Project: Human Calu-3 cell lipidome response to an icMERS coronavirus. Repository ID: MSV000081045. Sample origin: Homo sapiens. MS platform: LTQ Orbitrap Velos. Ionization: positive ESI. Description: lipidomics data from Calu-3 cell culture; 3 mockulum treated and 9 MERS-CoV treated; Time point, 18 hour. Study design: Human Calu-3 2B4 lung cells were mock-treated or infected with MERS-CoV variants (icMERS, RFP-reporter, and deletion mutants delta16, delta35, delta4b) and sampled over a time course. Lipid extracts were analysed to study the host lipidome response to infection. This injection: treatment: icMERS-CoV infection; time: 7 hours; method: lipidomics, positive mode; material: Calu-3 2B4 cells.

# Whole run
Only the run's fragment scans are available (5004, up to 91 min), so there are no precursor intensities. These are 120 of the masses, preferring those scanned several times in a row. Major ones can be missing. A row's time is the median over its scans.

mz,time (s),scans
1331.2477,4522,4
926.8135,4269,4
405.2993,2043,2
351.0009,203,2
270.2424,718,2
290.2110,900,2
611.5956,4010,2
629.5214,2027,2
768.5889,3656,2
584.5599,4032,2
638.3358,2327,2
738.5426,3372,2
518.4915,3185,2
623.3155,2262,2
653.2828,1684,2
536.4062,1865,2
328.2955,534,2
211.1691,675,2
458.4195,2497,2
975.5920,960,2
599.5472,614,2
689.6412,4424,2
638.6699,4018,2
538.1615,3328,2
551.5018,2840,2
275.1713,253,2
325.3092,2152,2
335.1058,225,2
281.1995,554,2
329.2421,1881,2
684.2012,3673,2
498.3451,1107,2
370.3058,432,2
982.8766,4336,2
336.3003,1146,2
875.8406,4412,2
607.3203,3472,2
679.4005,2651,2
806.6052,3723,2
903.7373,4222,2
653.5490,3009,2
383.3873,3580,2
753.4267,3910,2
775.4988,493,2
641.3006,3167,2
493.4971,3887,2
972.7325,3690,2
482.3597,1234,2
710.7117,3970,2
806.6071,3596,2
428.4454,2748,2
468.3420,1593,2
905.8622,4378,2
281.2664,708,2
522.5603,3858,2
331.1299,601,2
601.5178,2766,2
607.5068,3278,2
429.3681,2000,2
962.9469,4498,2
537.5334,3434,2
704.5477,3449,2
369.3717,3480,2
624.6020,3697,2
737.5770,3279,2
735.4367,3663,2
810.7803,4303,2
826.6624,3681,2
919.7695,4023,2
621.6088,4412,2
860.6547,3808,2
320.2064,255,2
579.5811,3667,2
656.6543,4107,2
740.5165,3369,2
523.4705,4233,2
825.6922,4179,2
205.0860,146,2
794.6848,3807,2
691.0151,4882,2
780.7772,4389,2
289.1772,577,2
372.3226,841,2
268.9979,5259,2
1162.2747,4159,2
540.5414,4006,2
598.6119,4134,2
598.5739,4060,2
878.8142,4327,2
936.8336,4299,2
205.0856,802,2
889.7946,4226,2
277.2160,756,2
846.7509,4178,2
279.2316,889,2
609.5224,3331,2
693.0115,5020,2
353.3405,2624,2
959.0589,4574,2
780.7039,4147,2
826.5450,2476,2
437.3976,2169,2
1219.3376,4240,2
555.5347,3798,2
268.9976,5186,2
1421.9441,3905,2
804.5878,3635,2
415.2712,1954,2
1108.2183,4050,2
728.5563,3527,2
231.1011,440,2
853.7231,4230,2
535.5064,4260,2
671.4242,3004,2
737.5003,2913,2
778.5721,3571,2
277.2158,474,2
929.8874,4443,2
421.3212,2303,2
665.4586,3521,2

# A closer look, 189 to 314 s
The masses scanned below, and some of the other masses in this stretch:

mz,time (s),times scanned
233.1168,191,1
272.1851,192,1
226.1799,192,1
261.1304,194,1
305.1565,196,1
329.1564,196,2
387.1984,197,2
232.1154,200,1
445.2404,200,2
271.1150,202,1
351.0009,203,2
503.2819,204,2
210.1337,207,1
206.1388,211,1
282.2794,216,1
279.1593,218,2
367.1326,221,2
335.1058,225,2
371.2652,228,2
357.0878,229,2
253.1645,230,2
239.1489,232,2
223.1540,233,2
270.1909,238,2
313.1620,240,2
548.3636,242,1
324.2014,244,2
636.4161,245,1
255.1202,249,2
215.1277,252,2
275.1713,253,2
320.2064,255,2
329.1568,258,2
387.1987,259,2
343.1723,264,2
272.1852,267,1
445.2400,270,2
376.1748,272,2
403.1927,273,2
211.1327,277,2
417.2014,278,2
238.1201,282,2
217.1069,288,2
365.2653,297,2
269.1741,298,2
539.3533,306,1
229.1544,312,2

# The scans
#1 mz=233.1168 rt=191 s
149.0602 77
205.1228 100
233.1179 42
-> Tentatively 5-(4-ethoxyphenyl)-3-methyl-5-oxopentanoic acid, CCOc1ccc(C(=O)CC(C)CC(=O)O)cc1 or a related isomer (C14H18O4, [M+H-H2O]+). Confidence 0.52. Class: Organooxygen compounds.
Chance of each structure for C14H18O4 [M+H-H2O]+:
- 5-(4-ethoxyphenyl)-3-methyl-5-oxopentanoic acid, CCOc1ccc(C(=O)CC(C)CC(=O)O)cc1 (0.29)
- something else (0.71)
Peak formulas, by exact mass:
- 149.0602 C9H9O2+ loss of C5H8O
- 205.1228 C13H17O2+ loss of CO
- 233.1179 C14H17O3+ (precursor)

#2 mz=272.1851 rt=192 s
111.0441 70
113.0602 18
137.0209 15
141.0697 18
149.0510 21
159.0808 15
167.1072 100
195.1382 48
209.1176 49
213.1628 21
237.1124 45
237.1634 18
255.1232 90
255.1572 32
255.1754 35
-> Ion formula probably C14H26NO4+. Confidence 0.54.
Peak formulas, by exact mass:
- 111.0441 C6H7O2+
- 113.0602 C6H9O2+
- 141.0697 C11H9+
- 159.0808 C11H11O+
- 167.1072 C10H15O2+
- 195.1382 C12H19O2+ loss of C2H7NO2
- 209.1176 C12H17O3+

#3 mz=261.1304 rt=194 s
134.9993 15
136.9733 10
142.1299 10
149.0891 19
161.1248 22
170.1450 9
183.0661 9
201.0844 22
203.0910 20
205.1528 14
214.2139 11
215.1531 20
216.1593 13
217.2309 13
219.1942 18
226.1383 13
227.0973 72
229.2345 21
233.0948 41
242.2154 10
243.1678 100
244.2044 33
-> Ion formula probably C10H22NaO6+. Another ion of the same compound would help confirm this. Some main peaks are unassigned, so the spectrum may be mixed.

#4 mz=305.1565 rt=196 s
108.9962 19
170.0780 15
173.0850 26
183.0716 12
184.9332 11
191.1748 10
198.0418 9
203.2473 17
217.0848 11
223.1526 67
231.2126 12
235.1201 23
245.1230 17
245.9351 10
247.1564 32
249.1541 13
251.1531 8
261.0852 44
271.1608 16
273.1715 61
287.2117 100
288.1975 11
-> Ion formula probably C12H26NaO7+. Another ion of the same compound would help confirm this. Some main peaks are unassigned, so the spectrum may be mixed.

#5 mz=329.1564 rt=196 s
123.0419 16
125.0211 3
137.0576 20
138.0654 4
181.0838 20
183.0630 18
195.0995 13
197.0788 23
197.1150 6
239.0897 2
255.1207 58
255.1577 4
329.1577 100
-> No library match. Formula candidates: C14H26NaO7+ 0.16.

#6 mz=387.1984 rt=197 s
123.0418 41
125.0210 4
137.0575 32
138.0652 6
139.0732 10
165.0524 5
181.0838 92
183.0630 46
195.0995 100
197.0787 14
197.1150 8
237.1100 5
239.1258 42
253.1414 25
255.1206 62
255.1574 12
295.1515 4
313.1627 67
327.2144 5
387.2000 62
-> Ion C17H32NaO8+, likely [M+Na]+ of C17H32O8; structure open. Confidence 0.86.
Peak formulas, by exact mass:
- 123.0418 C5H8NaO2+
- 125.0210 C4H6NaO3+
- 137.0575 C6H10NaO2+
- 139.0732 C6H12NaO2+
- 165.0524 C7H10NaO3+
- 181.0838 C8H14NaO3+
- 183.0630 C7H12NaO4+
- 195.0995 C9H16NaO3+
- 197.0787 C8H14NaO4+
- 197.1150 C9H18NaO3+
- 237.1100 C11H18NaO4+
- 239.1258 C11H20NaO4+
- 253.1414 C12H22NaO4+
- 255.1206 C11H20NaO5+
- 255.1574 C12H24NaO4+
- 295.1515 C14H24NaO5+ loss of C3H8O3
- 313.1627 C14H26NaO6+ loss of C3H6O2
- 387.2000 C17H32NaO8+ (precursor)

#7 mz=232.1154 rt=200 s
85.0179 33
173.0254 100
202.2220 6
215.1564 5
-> Ion formula probably C8H19NNaO5+. Another ion of the same compound would help confirm this. Some main peaks are unassigned, so the spectrum may be mixed.

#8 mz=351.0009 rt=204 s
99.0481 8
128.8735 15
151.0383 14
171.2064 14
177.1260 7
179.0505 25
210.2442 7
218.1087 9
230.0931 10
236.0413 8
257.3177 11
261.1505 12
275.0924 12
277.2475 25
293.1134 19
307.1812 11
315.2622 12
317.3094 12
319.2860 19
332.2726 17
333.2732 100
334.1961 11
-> Reads as salt cluster ion (C8H12O8Na5+). A better scan would help confirm this. Confidence 0.95.

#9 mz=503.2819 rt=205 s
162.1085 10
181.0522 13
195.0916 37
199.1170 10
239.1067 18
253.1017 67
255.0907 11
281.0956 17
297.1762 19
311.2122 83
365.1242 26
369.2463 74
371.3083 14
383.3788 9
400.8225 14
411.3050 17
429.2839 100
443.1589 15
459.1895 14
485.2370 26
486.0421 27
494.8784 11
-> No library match. Formula: undetermined. Losses from the precursor: C2H2O3 to 429.2839.

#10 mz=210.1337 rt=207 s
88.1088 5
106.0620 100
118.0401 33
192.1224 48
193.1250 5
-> Tentatively bis-tris, OCCN(CCO)C(CO)(CO)CO (C8H19NO5, [M+H]+). A better scan would help confirm this. Confidence 0.55.
Chance of each structure for C8H19NO5 [M+H]+:
- bis-tris, OCCN(CCO)C(CO)(CO)CO (0.55)
- something else (0.45)
Peak formulas, by exact mass:
- 192.1224 C8H18NO4+ loss of H2O

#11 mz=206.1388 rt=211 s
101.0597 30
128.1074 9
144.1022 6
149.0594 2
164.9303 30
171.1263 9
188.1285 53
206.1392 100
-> Ion C9H20NO4+, likely [M+H]+ of C9H19NO4; structure open. Confidence 0.73.
Chance of each structure for C9H19NO4 [M+H]+:
- 2-(hydroxymethyl)-6-propylpiperidine-3,4,5-triol, CCCC1NC(CO)C(O)C(O)C1O (0.16)
- Dexpanthenol, CC(C)(CO)C(O)C(=O)NCCCO (0.04)
- 2-propylazepane-3,4,5,6-tetrol, CCCC1NCC(O)C(O)C(O)C1O (0.04)
- something else (0.76)
Peak formulas, by exact mass:
- 101.0597 C5H9O2+
- 128.1074 C7H14NO+ loss of C2H6O3
- 144.1022 C7H14NO2+ loss of C2H6O2
- 188.1285 C9H18NO3+ loss of H2O
- 206.1392 C9H20NO4+ (precursor)

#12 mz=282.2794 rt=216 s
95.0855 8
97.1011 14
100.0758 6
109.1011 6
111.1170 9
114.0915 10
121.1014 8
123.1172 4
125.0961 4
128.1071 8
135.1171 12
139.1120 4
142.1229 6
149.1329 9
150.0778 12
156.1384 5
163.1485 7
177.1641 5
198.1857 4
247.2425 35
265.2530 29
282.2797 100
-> Tentatively the lipid FA 18:1 amide (C18H35NO, [M+H]+). Confidence 0.61.
Peak formulas, by exact mass:
- 95.0855 C7H11+
- 97.1011 C7H13+
- 100.0758 C5H10NO+
- 109.1011 C8H13+
- 111.1170 C8H15+
- 114.0915 C6H12NO+
- 121.1014 C9H13+
- 123.1172 C9H15+
- 125.0961 C8H13O+
- 128.1071 C7H14NO+
- 135.1171 C10H15+
- 139.1120 C9H15O+
- 142.1229 C8H16NO+
- 149.1329 C11H17+
- 156.1384 C9H18NO+
- 198.1857 C12H24NO+ loss of C6H12
- 247.2425 C18H31+ loss of H2O + NH3
- 265.2530 C18H33O+ loss of NH3
- 282.2797 C18H36NO+ (precursor)

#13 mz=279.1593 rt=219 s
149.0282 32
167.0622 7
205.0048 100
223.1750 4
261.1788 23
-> Ion formula probably C16H23O4+. A better scan would help confirm this. Some main peaks are unassigned, so the spectrum may be mixed.

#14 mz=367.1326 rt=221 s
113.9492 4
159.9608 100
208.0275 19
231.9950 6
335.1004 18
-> The ion is C17H23N2O5S+. A better scan would help confirm this. Some main peaks are unassigned, so the spectrum may be mixed.

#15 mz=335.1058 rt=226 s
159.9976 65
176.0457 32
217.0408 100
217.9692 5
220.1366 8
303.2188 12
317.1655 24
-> [M+H]+ of C16H18N2O4S; probably Penicillin G, CC1(C)SC2C(NC(=O)Cc3ccccc3)C(=O)N2C1C(=O)O or a near isomer. Confidence 0.86. Class: Peptidomimetics. A better scan would help confirm this.

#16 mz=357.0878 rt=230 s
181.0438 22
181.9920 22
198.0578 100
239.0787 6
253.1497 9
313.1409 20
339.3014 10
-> Comes out with scan 15, and the two masses fit one molecule, C16H18N2O4S, as [M+H]+ there and [M+Na]+ here. Tentatively Penicillin G, CC1(C)SC2C(NC(=O)Cc3ccccc3)C(=O)N2C1C(=O)O or a related isomer (C16H18N2O4S, [M+Na]+). Confidence 0.67.
Peak formulas, by exact mass:
- 181.0438 C8H9N2OS+
- 198.0578 C9H12NO2S+
- 239.0787 C12H12N2NaO2+

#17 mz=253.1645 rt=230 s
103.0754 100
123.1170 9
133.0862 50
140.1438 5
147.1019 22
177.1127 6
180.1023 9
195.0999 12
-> Tentatively 2,5,8,11,14-Pentaoxahexadecan-16-ol, COCCOCCOCCOCCOCCO (C11H24O6, [M+H]+). Confidence 0.61. Class: Organooxygen compounds.
Chance of each structure for C11H24O6 [M+H]+:
- 2,5,8,11,14-Pentaoxahexadecan-16-ol, COCCOCCOCCOCCOCCO (0.61)
- something else (0.39)
Peak formulas, by exact mass:
- 103.0754 C5H11O2+
- 123.1170 C9H15+
- 133.0862 C6H13O3+
- 147.1019 C7H15O3+
- 177.1127 C8H17O4+ loss of C3H8O2

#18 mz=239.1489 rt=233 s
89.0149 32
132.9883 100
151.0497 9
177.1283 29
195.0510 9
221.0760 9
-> The ion is C10H23O6+. A better scan would help confirm this. Some main peaks are unassigned, so the spectrum may be mixed.

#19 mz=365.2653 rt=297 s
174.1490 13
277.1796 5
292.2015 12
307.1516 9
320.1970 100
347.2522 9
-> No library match. Formula: undetermined.

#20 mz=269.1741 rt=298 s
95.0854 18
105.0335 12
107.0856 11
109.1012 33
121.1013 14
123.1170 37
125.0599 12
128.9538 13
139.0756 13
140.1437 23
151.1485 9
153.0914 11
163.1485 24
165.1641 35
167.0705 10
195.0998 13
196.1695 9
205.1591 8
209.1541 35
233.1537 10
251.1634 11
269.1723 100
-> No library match. Formula: undetermined. Losses from the precursor: 2 H2O to 233.1537, C2H4O2 to 209.1541, CH2O2 + H2O to 205.1591, C6H10O4 to 123.1170. Low-mass fragments fit 165.1641 C12H21+, 163.1485 C12H19+, 151.1485 C11H19+, 140.1437 C9H18N+, 125.0599 C7H9O2+, 123.1170 C9H15+, 121.1013 C9H13+, 109.1012 C8H13+, 107.0856 C8H11+, 95.0854 C7H11+.

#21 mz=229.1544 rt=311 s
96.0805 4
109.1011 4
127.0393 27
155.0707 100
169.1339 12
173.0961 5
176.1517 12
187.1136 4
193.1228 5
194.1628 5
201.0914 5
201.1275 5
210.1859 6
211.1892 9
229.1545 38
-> The ion is C11H21N2O3+. A better scan would help confirm this. Confidence 0.91.
Peak formulas, by exact mass:
- 96.0805 C6H10N+
- 109.1011 C8H13+
- 127.0393 C6H7O3+
- 155.0707 C8H11O3+ loss of C3H10N2
- 169.1339 C9H17N2O+ loss of C2H4O2
- 229.1545 C11H21N2O3+ (precursor)

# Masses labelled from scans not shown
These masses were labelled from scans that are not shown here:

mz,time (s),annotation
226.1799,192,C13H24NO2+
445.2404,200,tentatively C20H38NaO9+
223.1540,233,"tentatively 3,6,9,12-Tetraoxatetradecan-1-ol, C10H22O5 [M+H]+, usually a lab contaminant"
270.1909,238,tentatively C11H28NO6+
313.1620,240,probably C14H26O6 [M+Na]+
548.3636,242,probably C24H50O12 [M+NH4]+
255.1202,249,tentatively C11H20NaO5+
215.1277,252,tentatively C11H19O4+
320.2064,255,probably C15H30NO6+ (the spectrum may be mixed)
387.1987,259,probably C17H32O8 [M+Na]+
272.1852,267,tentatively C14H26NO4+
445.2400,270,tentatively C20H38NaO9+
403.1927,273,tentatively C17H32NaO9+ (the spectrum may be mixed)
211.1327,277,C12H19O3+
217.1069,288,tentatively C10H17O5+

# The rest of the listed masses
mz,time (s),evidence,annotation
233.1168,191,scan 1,"tentatively 5-(4-ethoxyphenyl)-3-methyl-5-oxopentanoic acid or an isomer, C14H18O4 [M+H-H2O]+"
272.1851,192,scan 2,tentatively C14H26NO4+
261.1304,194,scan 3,tentatively C10H22NaO6+ (the spectrum may be mixed)
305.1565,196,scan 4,tentatively C12H26NaO7+ (the spectrum may be mixed)
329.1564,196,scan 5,unknown
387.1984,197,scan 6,probably C17H32O8 [M+Na]+
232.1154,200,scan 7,tentatively C8H19NNaO5+ (the spectrum may be mixed)
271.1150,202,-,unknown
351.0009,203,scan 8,probably a salt cluster ion
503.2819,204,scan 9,unknown
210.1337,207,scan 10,"tentatively bis-tris, C8H19NO5 [M+H]+, usually a lab contaminant"
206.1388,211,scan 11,probably C9H19NO4 [M+H]+
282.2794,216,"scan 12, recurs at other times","tentatively FA 18:1 amide, C18H35NO [M+H]+, usually a lab contaminant (perhaps background, or a peak's tail)"
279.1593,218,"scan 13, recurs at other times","tentatively C16H23O4+ (the spectrum may be mixed) (perhaps background, or a peak's tail)"
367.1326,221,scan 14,probably C17H23N2O5S+ (the spectrum may be mixed)
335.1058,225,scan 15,"likely Penicillin G or an isomer, C16H18N2O4S [M+H]+"
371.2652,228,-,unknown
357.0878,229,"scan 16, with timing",probably [M+Na]+ of the molecule that gives 335.1058 (likely Penicillin G or an isomer)
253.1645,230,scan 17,"tentatively 2,5,8,11,14-Pentaoxahexadecan-16-ol, C11H24O6 [M+H]+, usually a lab contaminant"
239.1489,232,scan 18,probably C10H23O6+ (the spectrum may be mixed)
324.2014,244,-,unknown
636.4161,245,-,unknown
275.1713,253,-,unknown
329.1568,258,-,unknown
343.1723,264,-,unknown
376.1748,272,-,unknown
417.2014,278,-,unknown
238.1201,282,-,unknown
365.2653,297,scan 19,unknown
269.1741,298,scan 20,unknown
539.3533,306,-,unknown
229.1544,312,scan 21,probably C11H21N2O3+

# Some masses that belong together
- At 225 s, 2 masses probably come from one molecule, likely Penicillin G or an isomer (C16H18N2O4S): 335.1058 [M+H]+ and 357.0878 [M+Na]+.